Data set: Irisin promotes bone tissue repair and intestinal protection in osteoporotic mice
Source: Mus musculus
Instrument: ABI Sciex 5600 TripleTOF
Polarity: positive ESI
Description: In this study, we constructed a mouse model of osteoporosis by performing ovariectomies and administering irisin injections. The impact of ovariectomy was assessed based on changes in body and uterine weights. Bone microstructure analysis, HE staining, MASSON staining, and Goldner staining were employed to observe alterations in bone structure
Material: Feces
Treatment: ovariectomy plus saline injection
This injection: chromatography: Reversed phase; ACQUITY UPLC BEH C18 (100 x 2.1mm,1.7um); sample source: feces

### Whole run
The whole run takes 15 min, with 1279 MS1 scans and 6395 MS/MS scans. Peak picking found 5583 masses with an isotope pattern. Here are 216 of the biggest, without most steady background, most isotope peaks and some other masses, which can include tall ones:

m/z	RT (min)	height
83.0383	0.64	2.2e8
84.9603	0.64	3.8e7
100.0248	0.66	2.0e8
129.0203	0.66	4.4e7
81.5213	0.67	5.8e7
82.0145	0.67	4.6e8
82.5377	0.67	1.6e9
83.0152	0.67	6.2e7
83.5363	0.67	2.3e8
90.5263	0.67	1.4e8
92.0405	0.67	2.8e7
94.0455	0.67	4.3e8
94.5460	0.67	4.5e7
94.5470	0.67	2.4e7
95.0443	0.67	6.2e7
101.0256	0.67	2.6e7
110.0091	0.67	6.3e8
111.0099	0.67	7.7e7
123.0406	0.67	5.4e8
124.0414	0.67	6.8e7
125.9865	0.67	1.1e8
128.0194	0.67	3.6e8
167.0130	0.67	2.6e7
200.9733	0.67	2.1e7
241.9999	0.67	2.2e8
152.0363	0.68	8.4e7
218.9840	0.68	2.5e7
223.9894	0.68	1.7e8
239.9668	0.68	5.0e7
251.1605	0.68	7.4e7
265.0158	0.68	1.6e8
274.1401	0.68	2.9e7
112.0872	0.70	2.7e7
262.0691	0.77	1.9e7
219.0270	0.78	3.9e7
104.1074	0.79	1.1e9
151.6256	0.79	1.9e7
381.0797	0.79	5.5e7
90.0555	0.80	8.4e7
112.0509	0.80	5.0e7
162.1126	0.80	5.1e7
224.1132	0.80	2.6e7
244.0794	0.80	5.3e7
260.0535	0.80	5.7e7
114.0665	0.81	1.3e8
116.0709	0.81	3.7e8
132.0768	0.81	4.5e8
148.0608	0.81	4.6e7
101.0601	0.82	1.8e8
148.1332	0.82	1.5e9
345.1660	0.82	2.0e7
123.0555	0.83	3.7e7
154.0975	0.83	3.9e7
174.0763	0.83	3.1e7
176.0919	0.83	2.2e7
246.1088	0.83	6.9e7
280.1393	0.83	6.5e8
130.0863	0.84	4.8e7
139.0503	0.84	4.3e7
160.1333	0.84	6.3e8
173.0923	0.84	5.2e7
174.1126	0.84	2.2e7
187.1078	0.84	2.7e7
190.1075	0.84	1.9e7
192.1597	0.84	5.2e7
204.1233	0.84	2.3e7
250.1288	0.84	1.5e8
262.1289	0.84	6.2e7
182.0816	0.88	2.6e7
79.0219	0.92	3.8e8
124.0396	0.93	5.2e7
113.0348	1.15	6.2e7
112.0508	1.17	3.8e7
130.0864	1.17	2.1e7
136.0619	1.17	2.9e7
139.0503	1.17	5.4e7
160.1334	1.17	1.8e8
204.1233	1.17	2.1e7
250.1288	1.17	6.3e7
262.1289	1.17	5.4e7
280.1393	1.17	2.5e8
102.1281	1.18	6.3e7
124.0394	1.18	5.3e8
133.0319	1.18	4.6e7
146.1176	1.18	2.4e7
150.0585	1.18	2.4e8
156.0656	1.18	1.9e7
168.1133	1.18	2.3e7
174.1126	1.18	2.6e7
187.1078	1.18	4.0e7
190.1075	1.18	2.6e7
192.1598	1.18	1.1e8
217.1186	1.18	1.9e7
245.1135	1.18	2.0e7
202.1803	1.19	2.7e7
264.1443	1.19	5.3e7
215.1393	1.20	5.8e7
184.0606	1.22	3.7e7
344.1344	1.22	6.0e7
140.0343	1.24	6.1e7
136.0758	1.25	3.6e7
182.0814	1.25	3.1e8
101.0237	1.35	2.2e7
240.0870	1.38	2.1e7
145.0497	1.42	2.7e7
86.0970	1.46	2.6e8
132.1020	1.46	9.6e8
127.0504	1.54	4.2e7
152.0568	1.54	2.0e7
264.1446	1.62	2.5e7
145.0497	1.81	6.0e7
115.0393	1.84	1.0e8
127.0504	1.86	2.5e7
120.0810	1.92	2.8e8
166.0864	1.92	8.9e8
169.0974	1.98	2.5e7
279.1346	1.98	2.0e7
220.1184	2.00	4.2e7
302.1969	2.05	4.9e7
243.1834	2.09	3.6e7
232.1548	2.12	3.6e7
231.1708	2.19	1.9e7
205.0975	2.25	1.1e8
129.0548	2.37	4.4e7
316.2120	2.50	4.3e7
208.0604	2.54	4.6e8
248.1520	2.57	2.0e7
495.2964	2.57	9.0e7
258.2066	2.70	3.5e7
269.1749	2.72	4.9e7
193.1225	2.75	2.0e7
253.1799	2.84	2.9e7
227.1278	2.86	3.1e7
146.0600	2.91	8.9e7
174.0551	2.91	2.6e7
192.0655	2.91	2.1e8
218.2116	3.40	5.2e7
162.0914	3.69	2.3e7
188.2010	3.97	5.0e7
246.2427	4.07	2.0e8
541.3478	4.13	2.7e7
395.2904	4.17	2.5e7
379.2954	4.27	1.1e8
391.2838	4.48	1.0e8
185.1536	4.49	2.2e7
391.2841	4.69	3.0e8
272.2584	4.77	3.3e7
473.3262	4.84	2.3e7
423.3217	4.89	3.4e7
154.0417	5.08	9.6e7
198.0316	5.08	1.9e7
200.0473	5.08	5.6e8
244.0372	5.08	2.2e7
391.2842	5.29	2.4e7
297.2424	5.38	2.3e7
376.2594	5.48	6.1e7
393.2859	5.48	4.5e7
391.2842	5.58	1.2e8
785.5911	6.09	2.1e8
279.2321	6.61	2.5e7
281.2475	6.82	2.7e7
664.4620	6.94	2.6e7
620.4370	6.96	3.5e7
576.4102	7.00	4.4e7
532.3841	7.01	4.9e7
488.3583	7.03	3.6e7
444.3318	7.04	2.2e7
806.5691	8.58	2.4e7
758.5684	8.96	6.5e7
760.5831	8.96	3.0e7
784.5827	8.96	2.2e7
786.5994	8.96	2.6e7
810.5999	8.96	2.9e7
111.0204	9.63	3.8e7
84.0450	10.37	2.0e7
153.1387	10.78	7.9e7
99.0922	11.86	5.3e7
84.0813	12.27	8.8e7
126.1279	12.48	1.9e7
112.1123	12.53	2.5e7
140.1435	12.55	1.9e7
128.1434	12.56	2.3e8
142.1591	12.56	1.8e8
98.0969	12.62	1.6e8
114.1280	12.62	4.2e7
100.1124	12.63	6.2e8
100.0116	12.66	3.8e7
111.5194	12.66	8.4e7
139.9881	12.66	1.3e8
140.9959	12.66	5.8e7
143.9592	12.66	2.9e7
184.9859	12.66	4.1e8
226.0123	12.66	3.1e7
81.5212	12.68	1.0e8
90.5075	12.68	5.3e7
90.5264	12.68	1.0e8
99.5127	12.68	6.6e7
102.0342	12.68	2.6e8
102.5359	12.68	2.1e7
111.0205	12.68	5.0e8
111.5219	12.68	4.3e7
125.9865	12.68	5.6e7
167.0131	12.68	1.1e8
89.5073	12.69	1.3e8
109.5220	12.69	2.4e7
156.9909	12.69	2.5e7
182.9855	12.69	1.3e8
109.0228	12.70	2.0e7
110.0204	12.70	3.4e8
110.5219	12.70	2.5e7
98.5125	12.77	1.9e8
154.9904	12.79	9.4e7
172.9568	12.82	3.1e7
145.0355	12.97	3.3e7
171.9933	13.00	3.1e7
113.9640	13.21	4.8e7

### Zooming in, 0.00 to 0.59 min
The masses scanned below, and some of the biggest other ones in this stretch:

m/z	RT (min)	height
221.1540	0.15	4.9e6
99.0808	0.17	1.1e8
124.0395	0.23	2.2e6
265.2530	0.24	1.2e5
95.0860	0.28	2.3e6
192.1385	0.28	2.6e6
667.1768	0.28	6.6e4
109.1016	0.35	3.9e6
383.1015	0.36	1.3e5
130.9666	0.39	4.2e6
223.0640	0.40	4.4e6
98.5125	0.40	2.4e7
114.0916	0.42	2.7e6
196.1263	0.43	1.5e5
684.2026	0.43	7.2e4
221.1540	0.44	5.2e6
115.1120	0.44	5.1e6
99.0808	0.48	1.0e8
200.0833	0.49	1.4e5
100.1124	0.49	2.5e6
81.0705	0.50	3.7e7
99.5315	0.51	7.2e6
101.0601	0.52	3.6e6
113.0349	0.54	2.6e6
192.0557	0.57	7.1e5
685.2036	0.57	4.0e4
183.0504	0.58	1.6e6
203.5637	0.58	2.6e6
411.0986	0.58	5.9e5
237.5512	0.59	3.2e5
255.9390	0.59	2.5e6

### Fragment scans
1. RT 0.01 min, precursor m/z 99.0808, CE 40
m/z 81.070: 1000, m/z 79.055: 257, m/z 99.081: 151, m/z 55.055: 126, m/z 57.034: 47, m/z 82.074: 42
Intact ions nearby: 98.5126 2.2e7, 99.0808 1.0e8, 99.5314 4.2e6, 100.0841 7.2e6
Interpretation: Ion C6H11O+, likely [M+H]+ of C6H10O; structure open.
Structure candidates for C6H10O [M+H]+, most likely first: Cyclohexanone, O=C1CCCCC1 (18%) | 3-methylcyclopentanone, CC1CCC(=O)C1 (8%) | 4-hexen-3-one, CC=CC(=O)CC (7%) | not listed (67%)
Assigned peaks: 55.055 C4H7+ loss of C2H4O | 57.034 C3H5O+ loss of C3H6 | 81.070 C6H9+ loss of H2O | 99.081 C6H11O+ (precursor)

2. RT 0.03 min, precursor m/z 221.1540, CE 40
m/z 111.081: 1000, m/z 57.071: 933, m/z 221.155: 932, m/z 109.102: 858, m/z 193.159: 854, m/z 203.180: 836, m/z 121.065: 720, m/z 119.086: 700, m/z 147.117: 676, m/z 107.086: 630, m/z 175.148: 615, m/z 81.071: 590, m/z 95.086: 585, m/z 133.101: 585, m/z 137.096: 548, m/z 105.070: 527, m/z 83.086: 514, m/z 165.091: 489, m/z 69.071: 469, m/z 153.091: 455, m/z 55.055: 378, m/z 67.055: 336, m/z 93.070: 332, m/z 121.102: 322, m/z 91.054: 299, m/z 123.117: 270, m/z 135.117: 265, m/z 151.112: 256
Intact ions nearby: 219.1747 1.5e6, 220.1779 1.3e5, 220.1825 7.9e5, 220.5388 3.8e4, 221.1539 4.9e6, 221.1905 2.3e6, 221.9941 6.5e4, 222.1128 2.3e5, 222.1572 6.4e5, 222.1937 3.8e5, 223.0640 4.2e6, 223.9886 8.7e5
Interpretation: Ion formula C14H21O2+; adduct and structure open.
Assigned peaks: 55.055 C4H7+ loss of C10H14O2 | 57.071 C4H9+ loss of C10H12O2 | 67.055 C5H7+ loss of C9H14O2 | 69.071 C5H9+ loss of C9H12O2 | 81.071 C6H9+ loss of C8H12O2 | 83.086 C6H11+ loss of C8H10O2 | 91.054 C7H7+ loss of C7H14O2 | 93.070 C7H9+ loss of C7H12O2 | 95.086 C7H11+ loss of C7H10O2 | 105.070 C8H9+ loss of C6H12O2 | 107.086 C8H11+ loss of C6H10O2 | 109.102 C8H13+ loss of C6H8O2 | 111.081 C7H11O+ loss of C7H10O | 119.086 C9H11+ loss of C5H10O2 | 121.065 C8H9O+ loss of C6H12O | 121.102 C9H13+ loss of C5H8O2 | 123.117 C9H15+ loss of C5H6O2 | 133.101 C10H13+ loss of C4H8O2 | 135.117 C10H15+ loss of C4H6O2 | 137.096 C9H13O+ loss of C5H8O | 147.117 C11H15+ loss of C3H6O2 | 151.112 C10H15O+ loss of C4H6O | 153.091 C9H13O2+ loss of C5H8 | 165.091 C10H13O2+ loss of C4H8 | 175.148 C13H19+ loss of CH2O2 | 193.159 C13H21O+ loss of CO | 221.155 C14H21O2+ (precursor)

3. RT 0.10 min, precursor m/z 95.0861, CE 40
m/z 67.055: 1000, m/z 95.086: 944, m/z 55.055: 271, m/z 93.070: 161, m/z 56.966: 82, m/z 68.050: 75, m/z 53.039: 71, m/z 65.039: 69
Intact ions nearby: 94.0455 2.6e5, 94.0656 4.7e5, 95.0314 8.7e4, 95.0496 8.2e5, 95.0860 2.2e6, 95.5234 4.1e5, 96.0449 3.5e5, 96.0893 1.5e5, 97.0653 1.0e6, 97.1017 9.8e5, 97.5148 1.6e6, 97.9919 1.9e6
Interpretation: Ion formula C7H11+; adduct and structure open.
Assigned peaks: 53.039 C4H5+ loss of C3H6 | 55.055 C4H7+ loss of C3H4 | 65.039 C5H5+ loss of C2H6 | 67.055 C5H7+ loss of C2H4 | 95.086 C7H11+ (precursor)

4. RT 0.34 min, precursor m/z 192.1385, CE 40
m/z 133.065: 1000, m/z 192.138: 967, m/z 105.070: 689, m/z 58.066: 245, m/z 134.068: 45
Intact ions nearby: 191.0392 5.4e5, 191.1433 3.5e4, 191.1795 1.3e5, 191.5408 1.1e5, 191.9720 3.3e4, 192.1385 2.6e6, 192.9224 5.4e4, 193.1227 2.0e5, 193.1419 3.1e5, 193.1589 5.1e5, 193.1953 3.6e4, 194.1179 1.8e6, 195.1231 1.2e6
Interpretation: Ion formula C12H18NO+; adduct and structure open.
Assigned peaks: 58.066 C3H8N+ loss of C9H10O | 105.070 C8H9+ loss of C4H9NO | 133.065 C9H9O+ loss of C3H9N | 192.138 C12H18NO+ (precursor)

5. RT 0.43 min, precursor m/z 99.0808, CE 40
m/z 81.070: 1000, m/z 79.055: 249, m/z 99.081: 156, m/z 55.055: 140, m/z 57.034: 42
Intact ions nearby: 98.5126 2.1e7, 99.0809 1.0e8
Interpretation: Ion formula C6H11O+; adduct and structure open.
Assigned peaks: 55.055 C4H7+ loss of C2H4O | 57.034 C3H5O+ loss of C3H6 | 81.070 C6H9+ loss of H2O | 99.081 C6H11O+ (precursor)

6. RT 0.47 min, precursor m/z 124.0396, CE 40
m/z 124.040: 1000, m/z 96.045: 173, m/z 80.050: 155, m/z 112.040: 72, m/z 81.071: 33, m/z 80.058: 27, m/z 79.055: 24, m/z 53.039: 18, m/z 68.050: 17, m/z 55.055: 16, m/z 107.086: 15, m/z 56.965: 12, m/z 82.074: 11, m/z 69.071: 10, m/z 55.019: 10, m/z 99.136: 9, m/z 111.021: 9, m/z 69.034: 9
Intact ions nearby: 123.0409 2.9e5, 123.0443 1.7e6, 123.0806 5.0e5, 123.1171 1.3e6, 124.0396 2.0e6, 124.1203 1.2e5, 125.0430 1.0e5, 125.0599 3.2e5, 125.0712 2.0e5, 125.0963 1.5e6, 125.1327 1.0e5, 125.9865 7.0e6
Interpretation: Tentatively nicotinic acid, O=C(O)c1cccnc1 (C6H5NO2, [M+H]+). Class: Pyridines and derivatives.
Structure candidates for C6H5NO2 [M+H]+, most likely first: nicotinic acid, O=C(O)c1cccnc1 (56%) | Isonicotinic acid, O=C(O)c1ccncc1 (7%) | 1,4-dihydrofuro[3,4-b]pyrrol-6-one, O=C1OCc2cc[nH]c21 (3%) | not listed (34%)
Assigned peaks: 53.039 C4H5+ loss of C2HNO2 | 55.019 C3H3O+ loss of C3H3NO | 68.050 C4H6N+ loss of C2O2 | 69.034 C4H5O+ loss of C2HNO | 80.050 C5H6N+ loss of CO2 | 96.045 C5H6NO+ loss of CO | 124.040 C6H6NO2+ (precursor)

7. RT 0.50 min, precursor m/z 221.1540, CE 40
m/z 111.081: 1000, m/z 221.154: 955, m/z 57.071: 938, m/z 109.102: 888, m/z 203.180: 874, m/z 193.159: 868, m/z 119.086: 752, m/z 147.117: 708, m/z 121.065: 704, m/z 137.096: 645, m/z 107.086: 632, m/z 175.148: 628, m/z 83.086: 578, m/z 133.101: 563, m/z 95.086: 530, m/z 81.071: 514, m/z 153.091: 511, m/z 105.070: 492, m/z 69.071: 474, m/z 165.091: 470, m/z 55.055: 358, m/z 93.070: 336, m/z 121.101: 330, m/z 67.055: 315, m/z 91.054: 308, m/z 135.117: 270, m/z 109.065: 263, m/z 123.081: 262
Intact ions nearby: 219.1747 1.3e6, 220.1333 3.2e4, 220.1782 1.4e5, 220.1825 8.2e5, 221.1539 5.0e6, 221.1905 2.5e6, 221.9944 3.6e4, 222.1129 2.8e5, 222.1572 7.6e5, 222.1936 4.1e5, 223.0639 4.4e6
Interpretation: Ion formula C14H21O2+; adduct and structure open.
Assigned peaks: 55.055 C4H7+ loss of C10H14O2 | 57.071 C4H9+ loss of C10H12O2 | 67.055 C5H7+ loss of C9H14O2 | 69.071 C5H9+ loss of C9H12O2 | 81.071 C6H9+ loss of C8H12O2 | 83.086 C6H11+ loss of C8H10O2 | 91.054 C7H7+ loss of C7H14O2 | 93.070 C7H9+ loss of C7H12O2 | 95.086 C7H11+ loss of C7H10O2 | 105.070 C8H9+ loss of C6H12O2 | 107.086 C8H11+ loss of C6H10O2 | 109.065 C7H9O+ loss of C7H12O | 109.102 C8H13+ loss of C6H8O2 | 111.081 C7H11O+ loss of C7H10O | 119.086 C9H11+ loss of C5H10O2 | 121.065 C8H9O+ loss of C6H12O | 121.101 C9H13+ loss of C5H8O2 | 123.081 C8H11O+ loss of C6H10O | 133.101 C10H13+ loss of C4H8O2 | 135.117 C10H15+ loss of C4H6O2 | 137.096 C9H13O+ loss of C5H8O | 147.117 C11H15+ loss of C3H6O2 | 153.091 C9H13O2+ loss of C5H8 | 165.091 C10H13O2+ loss of C4H8 | 175.148 C13H19+ loss of CH2O2 | 193.159 C13H21O+ loss of CO | 221.154 C14H21O2+ (precursor)

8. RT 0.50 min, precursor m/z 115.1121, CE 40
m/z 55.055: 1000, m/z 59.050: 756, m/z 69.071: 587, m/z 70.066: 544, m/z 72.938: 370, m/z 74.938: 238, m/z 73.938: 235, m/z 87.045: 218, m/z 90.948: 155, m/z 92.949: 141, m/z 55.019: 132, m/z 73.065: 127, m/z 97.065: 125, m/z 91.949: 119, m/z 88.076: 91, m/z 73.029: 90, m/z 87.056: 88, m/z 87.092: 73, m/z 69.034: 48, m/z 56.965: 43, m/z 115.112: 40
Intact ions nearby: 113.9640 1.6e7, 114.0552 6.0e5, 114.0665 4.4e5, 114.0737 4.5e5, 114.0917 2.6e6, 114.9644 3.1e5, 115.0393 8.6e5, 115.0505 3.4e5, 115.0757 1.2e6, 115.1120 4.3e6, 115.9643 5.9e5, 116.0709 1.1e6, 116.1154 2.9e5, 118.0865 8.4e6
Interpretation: Neutral losses: C3H6 to 73.065, C2H6O to 69.071, C4H8 to 59.050. Fragments with one fitting formula: 87.092 C4H11N2+, 73.065 C4H9O+, 70.066 C4H8N+, 69.071 C5H9+, 59.050 C3H7O+. Possible markers: 70.066 (proline immonium).

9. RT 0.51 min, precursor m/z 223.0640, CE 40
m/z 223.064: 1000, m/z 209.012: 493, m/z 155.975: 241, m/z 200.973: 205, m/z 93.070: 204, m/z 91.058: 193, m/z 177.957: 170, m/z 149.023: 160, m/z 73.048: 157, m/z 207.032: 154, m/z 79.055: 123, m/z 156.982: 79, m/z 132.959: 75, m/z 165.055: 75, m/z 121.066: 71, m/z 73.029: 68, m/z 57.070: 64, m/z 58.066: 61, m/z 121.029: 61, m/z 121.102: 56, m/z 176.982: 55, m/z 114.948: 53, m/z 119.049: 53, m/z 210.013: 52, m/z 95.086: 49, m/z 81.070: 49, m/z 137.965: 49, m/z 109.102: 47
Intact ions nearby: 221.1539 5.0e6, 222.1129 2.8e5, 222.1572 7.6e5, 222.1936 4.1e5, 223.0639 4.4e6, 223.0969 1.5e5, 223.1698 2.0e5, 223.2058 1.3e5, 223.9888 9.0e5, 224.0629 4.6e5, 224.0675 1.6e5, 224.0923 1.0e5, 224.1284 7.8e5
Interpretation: Fragments with one fitting formula: 121.066 C8H9O+, 95.086 C7H11+, 93.070 C7H9+, 81.070 C6H9+, 79.055 C6H7+, 73.029 C3H5O2+, 58.066 C3H8N+, 57.070 C4H9+.

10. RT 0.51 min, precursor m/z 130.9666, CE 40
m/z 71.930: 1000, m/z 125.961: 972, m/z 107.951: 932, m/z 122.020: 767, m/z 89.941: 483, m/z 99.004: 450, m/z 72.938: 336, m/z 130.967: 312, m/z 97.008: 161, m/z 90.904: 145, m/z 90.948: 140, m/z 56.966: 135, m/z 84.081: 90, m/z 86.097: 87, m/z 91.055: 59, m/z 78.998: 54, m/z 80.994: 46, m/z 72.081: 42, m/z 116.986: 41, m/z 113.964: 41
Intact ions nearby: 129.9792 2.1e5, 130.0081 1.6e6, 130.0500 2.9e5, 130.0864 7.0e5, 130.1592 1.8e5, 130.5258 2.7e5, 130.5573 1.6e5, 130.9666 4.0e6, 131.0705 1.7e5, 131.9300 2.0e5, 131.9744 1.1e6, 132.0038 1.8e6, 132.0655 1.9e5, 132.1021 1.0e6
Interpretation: Probably not a sample metabolite as such: iron adduct ion, FeC2H5NO2+.

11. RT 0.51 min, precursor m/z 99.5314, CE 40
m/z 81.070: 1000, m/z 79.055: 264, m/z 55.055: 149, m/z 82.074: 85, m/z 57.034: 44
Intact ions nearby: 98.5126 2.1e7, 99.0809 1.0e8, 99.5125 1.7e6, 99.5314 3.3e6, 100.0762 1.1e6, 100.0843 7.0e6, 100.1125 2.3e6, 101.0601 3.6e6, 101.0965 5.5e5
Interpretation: Unassigned. The spectrum may be mixed.

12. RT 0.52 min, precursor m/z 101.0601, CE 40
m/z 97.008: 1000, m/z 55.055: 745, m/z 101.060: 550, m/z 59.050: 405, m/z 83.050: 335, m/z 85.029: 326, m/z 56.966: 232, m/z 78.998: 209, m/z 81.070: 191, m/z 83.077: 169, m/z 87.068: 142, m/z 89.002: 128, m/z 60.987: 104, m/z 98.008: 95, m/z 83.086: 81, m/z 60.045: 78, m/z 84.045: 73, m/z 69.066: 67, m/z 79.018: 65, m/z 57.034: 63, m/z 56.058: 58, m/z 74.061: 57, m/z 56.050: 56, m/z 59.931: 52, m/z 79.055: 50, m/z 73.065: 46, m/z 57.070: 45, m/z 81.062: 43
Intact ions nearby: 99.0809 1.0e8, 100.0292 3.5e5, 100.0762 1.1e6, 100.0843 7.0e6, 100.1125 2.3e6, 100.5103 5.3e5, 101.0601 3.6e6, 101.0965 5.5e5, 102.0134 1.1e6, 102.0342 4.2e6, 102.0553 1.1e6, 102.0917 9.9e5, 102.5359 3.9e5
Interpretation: Ion C5H9O2+, likely [M+H]+ of C5H8O2; structure open.

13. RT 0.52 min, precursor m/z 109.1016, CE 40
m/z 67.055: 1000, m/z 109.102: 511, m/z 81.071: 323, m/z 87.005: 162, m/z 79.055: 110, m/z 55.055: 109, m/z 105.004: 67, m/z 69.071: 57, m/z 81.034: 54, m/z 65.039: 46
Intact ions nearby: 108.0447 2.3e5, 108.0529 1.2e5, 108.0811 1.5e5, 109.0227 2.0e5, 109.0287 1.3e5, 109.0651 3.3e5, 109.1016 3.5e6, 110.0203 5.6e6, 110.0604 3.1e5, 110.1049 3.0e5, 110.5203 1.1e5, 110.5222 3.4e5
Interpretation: Ion formula C8H13+; adduct and structure open.
Assigned peaks: 55.055 C4H7+ loss of C4H6 | 65.039 C5H5+ loss of C3H8 | 67.055 C5H7+ loss of C3H6 | 69.071 C5H9+ loss of C3H4 | 79.055 C6H7+ loss of C2H6 | 81.071 C6H9+ loss of C2H4 | 109.102 C8H13+ (precursor)

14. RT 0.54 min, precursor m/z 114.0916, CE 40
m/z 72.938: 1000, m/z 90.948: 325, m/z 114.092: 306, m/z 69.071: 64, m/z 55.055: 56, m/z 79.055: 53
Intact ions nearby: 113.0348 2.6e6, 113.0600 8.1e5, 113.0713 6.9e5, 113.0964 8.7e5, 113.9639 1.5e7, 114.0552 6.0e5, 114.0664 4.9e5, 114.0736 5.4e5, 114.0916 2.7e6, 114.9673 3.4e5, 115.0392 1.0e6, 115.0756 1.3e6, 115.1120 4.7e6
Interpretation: Tentative composition C6H12NO+. Some main peaks are unassigned, so the spectrum may be mixed. The spectrum may be mixed.

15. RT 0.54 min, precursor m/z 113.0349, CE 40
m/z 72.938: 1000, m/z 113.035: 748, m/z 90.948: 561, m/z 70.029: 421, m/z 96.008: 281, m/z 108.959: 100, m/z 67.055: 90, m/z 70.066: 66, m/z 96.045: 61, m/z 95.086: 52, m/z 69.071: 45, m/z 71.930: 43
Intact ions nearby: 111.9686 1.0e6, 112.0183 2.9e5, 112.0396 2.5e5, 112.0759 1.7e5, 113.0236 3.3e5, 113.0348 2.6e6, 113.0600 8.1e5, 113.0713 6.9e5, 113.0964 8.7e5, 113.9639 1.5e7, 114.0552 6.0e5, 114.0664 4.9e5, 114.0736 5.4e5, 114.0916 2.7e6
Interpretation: Ion C4H5N2O2+, likely [M+H]+ of C4H4N2O2; structure open. The spectrum may be mixed.

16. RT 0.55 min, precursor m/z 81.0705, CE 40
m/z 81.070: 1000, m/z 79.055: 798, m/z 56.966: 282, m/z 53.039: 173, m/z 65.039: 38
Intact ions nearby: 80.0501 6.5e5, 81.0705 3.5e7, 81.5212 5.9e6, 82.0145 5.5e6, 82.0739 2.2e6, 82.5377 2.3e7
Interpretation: Neutral losses: C2H4 to 53.039. Fragments with one fitting formula: 79.055 C6H7+, 53.039 C4H5+.

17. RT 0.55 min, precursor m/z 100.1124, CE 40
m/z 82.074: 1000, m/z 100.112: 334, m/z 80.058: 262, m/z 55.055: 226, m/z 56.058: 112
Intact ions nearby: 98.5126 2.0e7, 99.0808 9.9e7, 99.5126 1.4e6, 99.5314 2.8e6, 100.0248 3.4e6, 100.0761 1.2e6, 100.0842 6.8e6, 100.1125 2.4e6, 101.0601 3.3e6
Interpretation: Fragments with one fitting formula: 55.055 C4H7+. The spectrum may be mixed.

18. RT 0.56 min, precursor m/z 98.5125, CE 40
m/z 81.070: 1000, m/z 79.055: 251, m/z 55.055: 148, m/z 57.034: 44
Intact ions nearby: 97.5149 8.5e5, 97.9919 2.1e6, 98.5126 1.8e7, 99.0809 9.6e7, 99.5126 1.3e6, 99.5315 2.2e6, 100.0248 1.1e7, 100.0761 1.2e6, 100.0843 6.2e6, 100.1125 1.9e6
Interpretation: Not annotated. The spectrum may be mixed.

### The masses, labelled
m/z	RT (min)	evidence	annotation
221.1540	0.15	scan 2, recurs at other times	C14H21O2+ (perhaps background, or a peak's tail)
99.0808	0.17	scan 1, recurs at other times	probably C6H10O [M+H]+ (perhaps background, or a peak's tail)
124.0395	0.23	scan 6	tentatively nicotinic acid, C6H5NO2 [M+H]+
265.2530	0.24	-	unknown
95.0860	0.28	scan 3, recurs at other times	C7H11+ (perhaps background, or a peak's tail)
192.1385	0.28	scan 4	C12H18NO+
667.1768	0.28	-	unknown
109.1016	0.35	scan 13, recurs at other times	C8H13+ (perhaps background, or a peak's tail)
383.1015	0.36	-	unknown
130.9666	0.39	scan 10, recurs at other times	probably an iron adduct ion (perhaps background, or a peak's tail)
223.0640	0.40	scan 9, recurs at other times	unknown (perhaps background, or a peak's tail)
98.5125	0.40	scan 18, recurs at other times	unknown (perhaps background, or a peak's tail)
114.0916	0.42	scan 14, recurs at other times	tentatively C6H12NO+ (the spectrum may be mixed) (perhaps background, or a peak's tail)
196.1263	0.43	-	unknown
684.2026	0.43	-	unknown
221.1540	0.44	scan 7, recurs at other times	C14H21O2+ (perhaps background, or a peak's tail)
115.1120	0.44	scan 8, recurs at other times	unknown (perhaps background, or a peak's tail)
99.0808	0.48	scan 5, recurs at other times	C6H11O+ (perhaps background, or a peak's tail)
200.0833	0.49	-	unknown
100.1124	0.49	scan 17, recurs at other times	unknown (perhaps background, or a peak's tail)
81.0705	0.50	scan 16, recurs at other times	unknown (perhaps background, or a peak's tail)
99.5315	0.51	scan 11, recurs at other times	unknown (perhaps background, or a peak's tail)
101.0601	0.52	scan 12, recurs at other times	probably C5H8O2 [M+H]+ (perhaps background, or a peak's tail)
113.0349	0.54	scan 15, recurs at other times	probably C4H4N2O2 [M+H]+ (the spectrum may be mixed) (perhaps background, or a peak's tail)
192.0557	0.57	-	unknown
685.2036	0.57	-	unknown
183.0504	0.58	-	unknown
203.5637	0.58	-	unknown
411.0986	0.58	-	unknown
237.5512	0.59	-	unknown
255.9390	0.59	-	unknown